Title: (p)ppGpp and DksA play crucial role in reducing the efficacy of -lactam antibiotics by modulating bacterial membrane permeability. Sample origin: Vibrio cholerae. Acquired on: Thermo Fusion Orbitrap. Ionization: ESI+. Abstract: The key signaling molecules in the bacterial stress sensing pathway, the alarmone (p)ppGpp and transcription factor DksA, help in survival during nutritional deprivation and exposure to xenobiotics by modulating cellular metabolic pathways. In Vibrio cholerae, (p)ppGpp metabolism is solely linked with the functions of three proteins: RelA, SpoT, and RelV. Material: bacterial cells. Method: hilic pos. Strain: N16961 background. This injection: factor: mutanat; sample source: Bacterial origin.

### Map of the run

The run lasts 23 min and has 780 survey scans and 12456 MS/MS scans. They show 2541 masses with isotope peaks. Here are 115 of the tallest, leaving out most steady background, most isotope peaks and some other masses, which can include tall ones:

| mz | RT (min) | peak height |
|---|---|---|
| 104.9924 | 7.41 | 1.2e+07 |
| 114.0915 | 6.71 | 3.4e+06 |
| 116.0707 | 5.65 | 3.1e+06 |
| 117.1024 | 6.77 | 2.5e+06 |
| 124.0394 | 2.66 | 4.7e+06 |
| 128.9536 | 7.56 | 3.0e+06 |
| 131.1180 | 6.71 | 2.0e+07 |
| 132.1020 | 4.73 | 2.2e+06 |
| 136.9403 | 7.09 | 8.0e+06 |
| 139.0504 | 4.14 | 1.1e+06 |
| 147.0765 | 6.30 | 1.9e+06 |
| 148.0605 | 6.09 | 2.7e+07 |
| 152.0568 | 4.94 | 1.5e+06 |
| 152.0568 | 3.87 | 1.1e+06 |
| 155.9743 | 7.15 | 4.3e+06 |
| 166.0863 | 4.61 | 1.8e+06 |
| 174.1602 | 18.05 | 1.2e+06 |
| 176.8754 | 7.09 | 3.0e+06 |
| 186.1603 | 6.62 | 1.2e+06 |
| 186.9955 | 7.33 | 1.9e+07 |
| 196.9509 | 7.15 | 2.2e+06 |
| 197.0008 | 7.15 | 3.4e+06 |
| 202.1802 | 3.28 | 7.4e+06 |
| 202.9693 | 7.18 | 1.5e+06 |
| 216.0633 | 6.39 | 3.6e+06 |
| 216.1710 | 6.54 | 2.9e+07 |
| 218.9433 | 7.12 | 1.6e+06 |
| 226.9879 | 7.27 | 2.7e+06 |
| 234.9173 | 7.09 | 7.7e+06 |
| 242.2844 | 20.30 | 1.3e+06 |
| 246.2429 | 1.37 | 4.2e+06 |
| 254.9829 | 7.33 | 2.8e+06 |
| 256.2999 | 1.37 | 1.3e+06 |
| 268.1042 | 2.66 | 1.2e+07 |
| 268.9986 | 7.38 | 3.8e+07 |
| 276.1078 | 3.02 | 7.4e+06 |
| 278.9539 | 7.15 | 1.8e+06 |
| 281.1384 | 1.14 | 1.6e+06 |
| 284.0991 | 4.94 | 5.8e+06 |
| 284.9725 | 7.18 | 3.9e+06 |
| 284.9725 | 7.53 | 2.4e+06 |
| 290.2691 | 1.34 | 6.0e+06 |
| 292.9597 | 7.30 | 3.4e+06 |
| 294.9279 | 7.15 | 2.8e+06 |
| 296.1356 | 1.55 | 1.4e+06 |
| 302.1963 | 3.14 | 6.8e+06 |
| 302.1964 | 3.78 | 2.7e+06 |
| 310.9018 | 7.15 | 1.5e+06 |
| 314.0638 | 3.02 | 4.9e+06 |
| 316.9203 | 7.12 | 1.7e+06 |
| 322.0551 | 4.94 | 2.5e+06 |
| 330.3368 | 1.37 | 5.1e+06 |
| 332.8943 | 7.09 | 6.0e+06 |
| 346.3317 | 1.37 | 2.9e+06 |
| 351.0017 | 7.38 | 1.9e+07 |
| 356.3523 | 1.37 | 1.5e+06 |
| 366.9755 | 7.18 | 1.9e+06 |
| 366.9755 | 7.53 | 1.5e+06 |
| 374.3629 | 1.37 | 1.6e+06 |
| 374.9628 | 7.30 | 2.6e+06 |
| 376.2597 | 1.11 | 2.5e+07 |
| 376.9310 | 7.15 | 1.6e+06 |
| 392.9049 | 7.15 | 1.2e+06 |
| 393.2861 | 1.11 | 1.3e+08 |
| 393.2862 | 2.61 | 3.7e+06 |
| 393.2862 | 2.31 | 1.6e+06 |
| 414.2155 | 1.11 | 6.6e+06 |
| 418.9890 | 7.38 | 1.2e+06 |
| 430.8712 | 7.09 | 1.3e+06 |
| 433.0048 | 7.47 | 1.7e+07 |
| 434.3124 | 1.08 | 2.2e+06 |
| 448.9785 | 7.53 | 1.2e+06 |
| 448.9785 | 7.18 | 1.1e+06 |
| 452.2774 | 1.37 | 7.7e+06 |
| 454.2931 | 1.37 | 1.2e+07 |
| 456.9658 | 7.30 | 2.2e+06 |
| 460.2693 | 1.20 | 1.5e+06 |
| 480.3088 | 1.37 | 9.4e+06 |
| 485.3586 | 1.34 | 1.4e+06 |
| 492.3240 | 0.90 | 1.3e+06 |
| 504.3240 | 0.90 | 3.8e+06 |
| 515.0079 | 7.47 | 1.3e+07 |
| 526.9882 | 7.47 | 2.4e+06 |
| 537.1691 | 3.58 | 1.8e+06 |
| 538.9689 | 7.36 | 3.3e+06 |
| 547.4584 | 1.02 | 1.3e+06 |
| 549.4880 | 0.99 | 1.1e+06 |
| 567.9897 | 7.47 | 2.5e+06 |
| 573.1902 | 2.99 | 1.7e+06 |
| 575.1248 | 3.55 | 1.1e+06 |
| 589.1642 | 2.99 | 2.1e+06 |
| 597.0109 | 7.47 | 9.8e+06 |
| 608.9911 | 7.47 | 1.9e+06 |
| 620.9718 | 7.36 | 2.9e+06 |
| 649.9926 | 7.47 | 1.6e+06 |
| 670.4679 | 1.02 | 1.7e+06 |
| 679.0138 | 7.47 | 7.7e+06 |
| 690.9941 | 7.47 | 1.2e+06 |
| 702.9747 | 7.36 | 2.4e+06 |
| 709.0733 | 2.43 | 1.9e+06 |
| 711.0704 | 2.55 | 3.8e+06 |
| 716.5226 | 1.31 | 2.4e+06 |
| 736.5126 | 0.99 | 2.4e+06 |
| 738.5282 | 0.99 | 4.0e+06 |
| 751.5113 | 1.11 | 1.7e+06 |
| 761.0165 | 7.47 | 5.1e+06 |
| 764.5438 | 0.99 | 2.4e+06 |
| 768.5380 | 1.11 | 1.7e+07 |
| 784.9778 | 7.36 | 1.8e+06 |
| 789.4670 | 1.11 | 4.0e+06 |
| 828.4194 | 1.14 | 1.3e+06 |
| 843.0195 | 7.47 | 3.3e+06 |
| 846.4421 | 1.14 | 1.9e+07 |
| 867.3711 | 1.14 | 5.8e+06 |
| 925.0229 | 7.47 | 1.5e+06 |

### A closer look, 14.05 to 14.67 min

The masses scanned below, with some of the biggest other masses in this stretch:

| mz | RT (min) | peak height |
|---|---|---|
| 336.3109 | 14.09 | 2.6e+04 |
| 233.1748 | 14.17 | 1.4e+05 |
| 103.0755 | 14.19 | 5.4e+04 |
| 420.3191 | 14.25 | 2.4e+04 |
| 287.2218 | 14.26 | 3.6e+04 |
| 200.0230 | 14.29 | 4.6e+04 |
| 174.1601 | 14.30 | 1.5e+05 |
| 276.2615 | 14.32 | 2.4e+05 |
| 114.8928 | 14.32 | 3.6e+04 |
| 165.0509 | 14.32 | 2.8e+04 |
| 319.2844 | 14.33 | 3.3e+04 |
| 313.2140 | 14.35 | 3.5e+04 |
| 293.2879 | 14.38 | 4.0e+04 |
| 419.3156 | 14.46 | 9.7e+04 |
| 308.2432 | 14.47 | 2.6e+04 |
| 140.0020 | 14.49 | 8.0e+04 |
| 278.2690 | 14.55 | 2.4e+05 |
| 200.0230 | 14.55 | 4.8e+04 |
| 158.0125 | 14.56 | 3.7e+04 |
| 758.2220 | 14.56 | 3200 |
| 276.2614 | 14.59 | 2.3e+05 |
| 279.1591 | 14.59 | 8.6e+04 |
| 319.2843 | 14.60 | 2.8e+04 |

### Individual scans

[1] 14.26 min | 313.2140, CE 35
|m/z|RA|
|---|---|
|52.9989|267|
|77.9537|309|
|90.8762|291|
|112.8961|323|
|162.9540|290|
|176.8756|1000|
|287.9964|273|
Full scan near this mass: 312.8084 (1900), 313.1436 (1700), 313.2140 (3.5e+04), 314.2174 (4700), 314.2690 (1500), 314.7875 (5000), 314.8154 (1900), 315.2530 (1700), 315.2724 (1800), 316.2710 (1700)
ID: The ion is C16H34KO3+. This ion alone may not settle the call. Much of the strong signal is not assigned to this ion.

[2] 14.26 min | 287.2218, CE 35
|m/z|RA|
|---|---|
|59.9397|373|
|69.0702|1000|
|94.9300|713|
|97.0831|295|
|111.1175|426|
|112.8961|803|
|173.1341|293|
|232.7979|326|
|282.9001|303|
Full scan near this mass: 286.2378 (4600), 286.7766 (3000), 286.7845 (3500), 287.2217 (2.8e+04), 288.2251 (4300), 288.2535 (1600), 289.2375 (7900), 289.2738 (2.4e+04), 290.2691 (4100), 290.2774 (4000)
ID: Likely 2,2,4-Trimethyl-1,3-pentadienol diisobutyrate, CC(C)C(=O)OCC(C)(C)C(OC(=O)C(C)C)C(C)C (C16H30O4, [M+H]+). Much of the strong signal is not assigned to this ion.

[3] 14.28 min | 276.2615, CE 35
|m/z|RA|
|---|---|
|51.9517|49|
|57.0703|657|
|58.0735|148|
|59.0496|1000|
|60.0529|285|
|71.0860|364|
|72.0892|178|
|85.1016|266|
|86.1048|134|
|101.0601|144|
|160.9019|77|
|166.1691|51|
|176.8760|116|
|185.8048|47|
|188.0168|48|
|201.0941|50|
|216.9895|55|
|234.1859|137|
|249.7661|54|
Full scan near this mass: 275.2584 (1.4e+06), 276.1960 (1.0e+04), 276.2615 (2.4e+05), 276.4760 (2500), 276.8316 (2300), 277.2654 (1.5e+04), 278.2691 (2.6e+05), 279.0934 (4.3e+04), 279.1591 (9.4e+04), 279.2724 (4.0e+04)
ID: Likely formula C16H34O3 ([M+H]+, ion C16H35O3+). What was isolated is the M+1 isotope of that ion. (p = 0.92)

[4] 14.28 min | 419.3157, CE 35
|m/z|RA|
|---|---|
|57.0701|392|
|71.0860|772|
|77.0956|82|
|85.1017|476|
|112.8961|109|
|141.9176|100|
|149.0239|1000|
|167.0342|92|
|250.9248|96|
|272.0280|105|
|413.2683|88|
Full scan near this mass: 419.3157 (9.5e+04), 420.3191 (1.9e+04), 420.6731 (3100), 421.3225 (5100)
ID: Candidate ion formulas, none certain: C26H43O4+, score 0.87. Under C26H43O4+: fragment formulas: 167.0342 C8H7O4+, 149.0239 C8H5O3+, 85.1017 C6H13+, 71.0860 C5H11+, 57.0701 C4H9+.

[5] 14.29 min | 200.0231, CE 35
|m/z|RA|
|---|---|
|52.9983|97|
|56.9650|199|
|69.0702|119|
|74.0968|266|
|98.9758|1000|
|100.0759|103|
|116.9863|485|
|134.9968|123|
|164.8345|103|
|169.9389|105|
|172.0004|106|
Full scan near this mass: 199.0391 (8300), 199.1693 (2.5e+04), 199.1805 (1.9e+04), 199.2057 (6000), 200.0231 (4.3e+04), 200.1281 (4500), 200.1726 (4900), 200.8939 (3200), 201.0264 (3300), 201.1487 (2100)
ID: Likely inorganic or metal-containing ion. (p = 0.80)

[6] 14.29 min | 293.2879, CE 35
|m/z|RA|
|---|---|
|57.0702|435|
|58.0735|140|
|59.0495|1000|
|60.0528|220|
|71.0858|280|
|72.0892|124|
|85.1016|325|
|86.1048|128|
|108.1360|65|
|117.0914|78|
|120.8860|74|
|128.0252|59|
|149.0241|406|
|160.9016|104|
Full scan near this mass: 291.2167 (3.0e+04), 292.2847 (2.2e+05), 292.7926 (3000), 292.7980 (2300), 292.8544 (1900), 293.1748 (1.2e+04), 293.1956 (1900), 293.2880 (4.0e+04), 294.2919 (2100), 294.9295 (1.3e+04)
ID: Likely formula C16H34O3 ([M+NH4]+, ion C16H38NO3+). What was isolated is the M+1 isotope of that ion. (p = 0.89)

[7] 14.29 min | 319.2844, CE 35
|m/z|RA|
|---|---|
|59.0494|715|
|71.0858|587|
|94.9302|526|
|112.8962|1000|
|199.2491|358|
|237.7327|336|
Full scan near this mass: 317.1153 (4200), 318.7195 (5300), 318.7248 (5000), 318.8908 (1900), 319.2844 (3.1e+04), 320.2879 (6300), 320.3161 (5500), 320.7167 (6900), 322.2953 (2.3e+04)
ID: Best ion formula, uncertain: C18H39O4+. This ion alone may not settle the call. Much of the strong signal is not assigned to this ion.

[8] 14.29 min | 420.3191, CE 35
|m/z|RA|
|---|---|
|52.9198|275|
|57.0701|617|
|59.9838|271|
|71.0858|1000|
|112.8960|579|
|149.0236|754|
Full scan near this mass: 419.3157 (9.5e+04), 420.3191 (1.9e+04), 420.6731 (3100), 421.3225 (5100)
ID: Likely formula C26H42O4 ([M+H]+, ion C26H43O4+). (p = 0.91) Likely class: Benzene and substituted derivatives. What was isolated is the M+1 isotope of that ion.

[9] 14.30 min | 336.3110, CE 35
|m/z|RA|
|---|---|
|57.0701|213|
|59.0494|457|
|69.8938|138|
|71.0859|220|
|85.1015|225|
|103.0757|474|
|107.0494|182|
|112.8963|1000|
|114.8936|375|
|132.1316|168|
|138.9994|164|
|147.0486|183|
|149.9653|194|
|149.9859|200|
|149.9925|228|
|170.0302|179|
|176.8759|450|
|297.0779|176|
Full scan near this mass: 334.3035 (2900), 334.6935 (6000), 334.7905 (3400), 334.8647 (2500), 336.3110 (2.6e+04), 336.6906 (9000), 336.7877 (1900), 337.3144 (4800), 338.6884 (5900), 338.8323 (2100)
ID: Likely formula C18H38O4 ([M+NH4]+, ion C18H42NO4+). Much of the strong signal is not assigned to this ion.

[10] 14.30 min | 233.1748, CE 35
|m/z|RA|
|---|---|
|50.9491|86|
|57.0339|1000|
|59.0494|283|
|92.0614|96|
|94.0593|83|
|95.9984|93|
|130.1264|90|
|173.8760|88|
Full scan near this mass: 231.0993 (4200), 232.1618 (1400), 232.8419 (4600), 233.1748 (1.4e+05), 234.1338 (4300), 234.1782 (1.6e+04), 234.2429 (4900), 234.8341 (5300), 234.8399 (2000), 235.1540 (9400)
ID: Best ion formula, uncertain: C12H25O4+. (p = 0.88).
Fragment ions:
  59.0494 = C3H7O+
  57.0339 = C3H5O+

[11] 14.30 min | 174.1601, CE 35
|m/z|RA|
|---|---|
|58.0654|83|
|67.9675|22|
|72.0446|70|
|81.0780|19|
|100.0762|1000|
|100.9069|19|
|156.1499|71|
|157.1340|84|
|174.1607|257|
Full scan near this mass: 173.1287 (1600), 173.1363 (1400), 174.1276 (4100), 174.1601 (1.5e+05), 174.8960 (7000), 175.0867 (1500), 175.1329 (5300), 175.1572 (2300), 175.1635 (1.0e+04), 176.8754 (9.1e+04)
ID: Tentatively N-[3-(3-aminopropylamino)propyl]acetamide, CC(=O)NCCCNCCCN (C8H19N3O, [M+H]+). (p = 0.52). Likely class: Carboxylic acids and derivatives.
Structure candidates for C8H19N3O [M+H]+, most likely first:
  N-[3-(3-aminopropylamino)propyl]acetamide, CC(=O)NCCCNCCCN (52%)
  not listed (48%)
Fragment ions:
  174.1607 = precursor
  157.1340 = C8H17N2O+ (loss of NH3)
  156.1499 = C8H18N3+ (loss of H2O)
  100.0762 = C5H10NO+ (loss of C3H10N2)
  72.0446 = C3H6NO+
  58.0654 = C3H8N+

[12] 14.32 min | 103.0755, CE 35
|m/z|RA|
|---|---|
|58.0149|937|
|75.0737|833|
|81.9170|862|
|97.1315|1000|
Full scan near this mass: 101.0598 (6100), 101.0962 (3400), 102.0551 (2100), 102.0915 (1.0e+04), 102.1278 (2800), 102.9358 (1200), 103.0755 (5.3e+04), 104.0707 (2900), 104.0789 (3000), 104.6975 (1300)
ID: The ion is C5H11O2+. May be an in-source fragment. Much of the strong signal is not assigned to this ion.

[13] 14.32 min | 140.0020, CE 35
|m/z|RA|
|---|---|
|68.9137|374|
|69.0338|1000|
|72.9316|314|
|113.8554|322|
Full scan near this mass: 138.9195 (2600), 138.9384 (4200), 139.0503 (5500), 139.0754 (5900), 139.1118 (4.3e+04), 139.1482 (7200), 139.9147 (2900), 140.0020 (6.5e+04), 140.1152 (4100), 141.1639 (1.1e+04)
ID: Likely inorganic or metal-containing ion. (p = 0.65)

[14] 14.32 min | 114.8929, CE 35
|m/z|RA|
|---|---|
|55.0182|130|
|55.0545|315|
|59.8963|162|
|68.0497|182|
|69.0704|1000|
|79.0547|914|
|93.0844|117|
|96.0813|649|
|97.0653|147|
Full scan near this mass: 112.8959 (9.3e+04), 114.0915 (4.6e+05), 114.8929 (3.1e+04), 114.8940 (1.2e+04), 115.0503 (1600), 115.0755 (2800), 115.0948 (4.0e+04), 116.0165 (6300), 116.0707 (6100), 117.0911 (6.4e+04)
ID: Unknown. The spectrum may be mixed.

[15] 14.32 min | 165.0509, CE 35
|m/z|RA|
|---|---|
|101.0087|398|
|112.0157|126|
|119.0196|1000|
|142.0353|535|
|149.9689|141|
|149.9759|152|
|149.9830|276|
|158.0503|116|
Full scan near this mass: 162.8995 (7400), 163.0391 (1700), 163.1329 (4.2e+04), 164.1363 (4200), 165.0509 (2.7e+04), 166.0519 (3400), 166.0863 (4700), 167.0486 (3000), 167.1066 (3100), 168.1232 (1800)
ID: Reads as magnesium adduct ion (MgC6H9N2O2+). (p = 0.65)

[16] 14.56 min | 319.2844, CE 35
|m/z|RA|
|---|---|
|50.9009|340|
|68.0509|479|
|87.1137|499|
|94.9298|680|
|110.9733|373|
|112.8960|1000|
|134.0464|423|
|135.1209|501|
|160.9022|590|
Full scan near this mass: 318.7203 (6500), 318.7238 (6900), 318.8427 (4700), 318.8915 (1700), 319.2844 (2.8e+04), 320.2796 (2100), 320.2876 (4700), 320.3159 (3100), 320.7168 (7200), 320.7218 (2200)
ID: Best ion formula, uncertain: C18H39O4+. This ion alone may not settle the call. Much of the strong signal is not assigned to this ion.

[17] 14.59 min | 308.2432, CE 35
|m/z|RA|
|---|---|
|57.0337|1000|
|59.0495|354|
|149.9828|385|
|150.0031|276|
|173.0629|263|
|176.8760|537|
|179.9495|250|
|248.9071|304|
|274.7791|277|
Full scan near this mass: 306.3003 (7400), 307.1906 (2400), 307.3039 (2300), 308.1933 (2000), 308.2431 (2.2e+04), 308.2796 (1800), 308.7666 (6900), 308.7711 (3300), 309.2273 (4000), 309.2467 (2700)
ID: Best ion formula, uncertain: C15H34NO5+. This ion alone may not settle the call. Much of the strong signal is not assigned to this ion.

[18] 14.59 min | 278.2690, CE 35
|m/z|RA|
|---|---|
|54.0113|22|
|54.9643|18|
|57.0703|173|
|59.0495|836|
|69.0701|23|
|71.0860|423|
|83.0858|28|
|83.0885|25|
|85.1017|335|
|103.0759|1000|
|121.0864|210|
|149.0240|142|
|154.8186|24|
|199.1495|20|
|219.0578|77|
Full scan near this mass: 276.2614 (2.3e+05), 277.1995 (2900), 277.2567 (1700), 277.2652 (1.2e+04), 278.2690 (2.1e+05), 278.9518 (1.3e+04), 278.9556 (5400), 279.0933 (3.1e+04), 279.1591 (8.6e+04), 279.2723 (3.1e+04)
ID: Tentatively 1-[2-(2-methoxyethoxy)ethoxy]decane, CCCCCCCCCCOCCOCCOC or a related isomer (C15H32O3, [M+NH4]+). (p = 0.52). Likely class: Organooxygen compounds.
Fragment ions:
  121.0864 = C5H13O3+
  103.0759 = C5H11O2+
  85.1017 = C6H13+
  71.0860 = C5H11+
  59.0495 = C3H7O+
  57.0703 = C4H9+

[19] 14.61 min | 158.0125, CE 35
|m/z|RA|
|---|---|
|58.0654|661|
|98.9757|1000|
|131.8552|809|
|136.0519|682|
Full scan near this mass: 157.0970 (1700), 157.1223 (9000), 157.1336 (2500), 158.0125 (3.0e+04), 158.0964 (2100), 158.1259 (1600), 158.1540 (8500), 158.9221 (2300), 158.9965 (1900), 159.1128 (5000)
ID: Likely inorganic or metal-containing ion. This scan alone may not settle the call. (p = 0.78)

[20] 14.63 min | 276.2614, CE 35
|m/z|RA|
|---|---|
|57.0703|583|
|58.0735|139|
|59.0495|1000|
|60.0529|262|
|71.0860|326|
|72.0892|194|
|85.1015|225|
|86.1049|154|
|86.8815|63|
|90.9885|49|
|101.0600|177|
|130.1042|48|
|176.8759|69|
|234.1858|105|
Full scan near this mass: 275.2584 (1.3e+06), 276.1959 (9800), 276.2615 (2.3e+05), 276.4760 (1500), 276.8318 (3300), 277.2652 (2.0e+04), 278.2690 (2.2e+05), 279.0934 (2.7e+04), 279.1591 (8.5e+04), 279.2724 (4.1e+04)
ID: Likely formula C16H34O3 ([M+H]+, ion C16H35O3+). What was isolated is the M+1 isotope of that ion. (p = 0.92)

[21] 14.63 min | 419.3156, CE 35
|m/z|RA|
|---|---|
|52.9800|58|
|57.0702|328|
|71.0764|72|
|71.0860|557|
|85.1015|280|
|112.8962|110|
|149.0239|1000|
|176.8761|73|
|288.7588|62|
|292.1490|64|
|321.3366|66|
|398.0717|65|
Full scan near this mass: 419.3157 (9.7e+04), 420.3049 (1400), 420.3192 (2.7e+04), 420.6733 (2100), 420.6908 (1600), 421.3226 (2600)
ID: Candidate ion formulas, none certain: C26H43O4+, score 0.80. If right, neutral C26H42O4, [M+H]+. Under C26H43O4+: fragment formulas: 149.0239 C8H5O3+, 85.1015 C6H13+, 71.0860 C5H11+, 57.0702 C4H9+. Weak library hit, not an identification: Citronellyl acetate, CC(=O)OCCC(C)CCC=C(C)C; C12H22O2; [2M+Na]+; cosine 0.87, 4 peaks.

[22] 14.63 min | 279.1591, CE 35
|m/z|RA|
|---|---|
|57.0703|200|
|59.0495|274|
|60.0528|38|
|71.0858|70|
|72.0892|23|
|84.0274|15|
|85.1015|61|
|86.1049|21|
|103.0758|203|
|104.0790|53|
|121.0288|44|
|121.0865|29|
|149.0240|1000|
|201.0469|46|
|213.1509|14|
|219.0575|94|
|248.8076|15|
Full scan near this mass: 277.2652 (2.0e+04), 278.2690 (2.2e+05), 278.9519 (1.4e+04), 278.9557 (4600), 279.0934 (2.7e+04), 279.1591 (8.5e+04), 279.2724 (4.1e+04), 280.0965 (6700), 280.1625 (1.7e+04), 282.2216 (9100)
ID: Likely formula C16H22O4 ([M+H]+, ion C16H23O4+). (p = 0.87) Likely class: Benzene and substituted derivatives. The spectrum may be mixed.
Fragment ions:
  149.0240 = C8H5O3+
  121.0288 = C7H5O2+
  103.0758 = C5H11O2+
  85.1015 = C6H13+
  71.0858 = C5H11+
  59.0495 = C3H7O+
  57.0703 = C4H9+

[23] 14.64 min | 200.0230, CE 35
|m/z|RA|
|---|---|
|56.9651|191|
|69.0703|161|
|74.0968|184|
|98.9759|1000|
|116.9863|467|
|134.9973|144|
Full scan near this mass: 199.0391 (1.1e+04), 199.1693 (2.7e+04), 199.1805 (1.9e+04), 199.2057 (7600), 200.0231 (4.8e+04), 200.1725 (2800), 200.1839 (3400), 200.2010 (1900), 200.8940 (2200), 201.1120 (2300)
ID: Likely inorganic or metal-containing ion. (p = 0.80)

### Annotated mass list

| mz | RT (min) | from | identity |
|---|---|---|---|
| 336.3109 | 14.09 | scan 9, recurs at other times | probably C18H38O4 [M+NH4]+ (the spectrum may be mixed) (perhaps background, or a peak's tail) |
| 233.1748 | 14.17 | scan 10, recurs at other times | tentatively C12H25O4+ (perhaps background, or a peak's tail) |
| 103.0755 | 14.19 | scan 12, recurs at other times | probably C5H11O2+ (the spectrum may be mixed) (perhaps background, or a peak's tail) |
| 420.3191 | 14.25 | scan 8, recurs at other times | perhaps an isotope peak of C26H43O4+ (perhaps background, or a peak's tail) |
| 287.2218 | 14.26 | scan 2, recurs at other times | likely 2,2,4-Trimethyl-1,3-pentadienol diisobutyrate, C16H30O4 [M+H]+ (the spectrum may be mixed), usually a lab contaminant (perhaps background, or a peak's tail) |
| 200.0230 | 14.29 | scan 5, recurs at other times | probably an inorganic or metal-containing ion (perhaps background, or a peak's tail) |
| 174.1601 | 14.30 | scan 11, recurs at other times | tentatively N-[3-(3-aminopropylamino)propyl]acetamide, C8H19N3O [M+H]+ (perhaps background, or a peak's tail) |
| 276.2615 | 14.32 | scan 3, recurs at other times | perhaps an isotope peak of C16H35O3+ (perhaps background, or a peak's tail) |
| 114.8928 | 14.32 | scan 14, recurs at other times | unassigned (perhaps background, or a peak's tail) |
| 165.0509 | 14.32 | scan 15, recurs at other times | probably a magnesium adduct ion (perhaps background, or a peak's tail) |
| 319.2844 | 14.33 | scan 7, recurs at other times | tentatively C18H39O4+ (the spectrum may be mixed) (perhaps background, or a peak's tail) |
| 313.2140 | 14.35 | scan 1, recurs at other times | probably C16H34KO3+ (the spectrum may be mixed) (perhaps background, or a peak's tail) |
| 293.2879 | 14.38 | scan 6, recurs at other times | perhaps an isotope peak of C16H38NO3+ (perhaps background, or a peak's tail) |
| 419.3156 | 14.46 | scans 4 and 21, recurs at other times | unassigned (perhaps background, or a peak's tail) |
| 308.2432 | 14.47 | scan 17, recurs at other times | tentatively C15H34NO5+ (the spectrum may be mixed) (perhaps background, or a peak's tail) |
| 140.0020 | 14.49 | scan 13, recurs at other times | probably an inorganic or metal-containing ion (perhaps background, or a peak's tail) |
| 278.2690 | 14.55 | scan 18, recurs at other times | tentatively 1-[2-(2-methoxyethoxy)ethoxy]decane or an isomer, C15H32O3 [M+NH4]+, usually a lab contaminant (perhaps background, or a peak's tail) |
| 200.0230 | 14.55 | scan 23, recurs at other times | probably an inorganic or metal-containing ion (perhaps background, or a peak's tail) |
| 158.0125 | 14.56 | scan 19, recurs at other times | probably an inorganic or metal-containing ion (perhaps background, or a peak's tail) |
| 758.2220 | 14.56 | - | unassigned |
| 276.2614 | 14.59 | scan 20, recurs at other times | perhaps an isotope peak of C16H35O3+ (perhaps background, or a peak's tail) |
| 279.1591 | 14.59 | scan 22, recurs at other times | probably C16H22O4 [M+H]+ (the spectrum may be mixed) (perhaps background, or a peak's tail) |
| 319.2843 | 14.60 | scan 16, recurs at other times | tentatively C18H39O4+ (the spectrum may be mixed) (perhaps background, or a peak's tail) |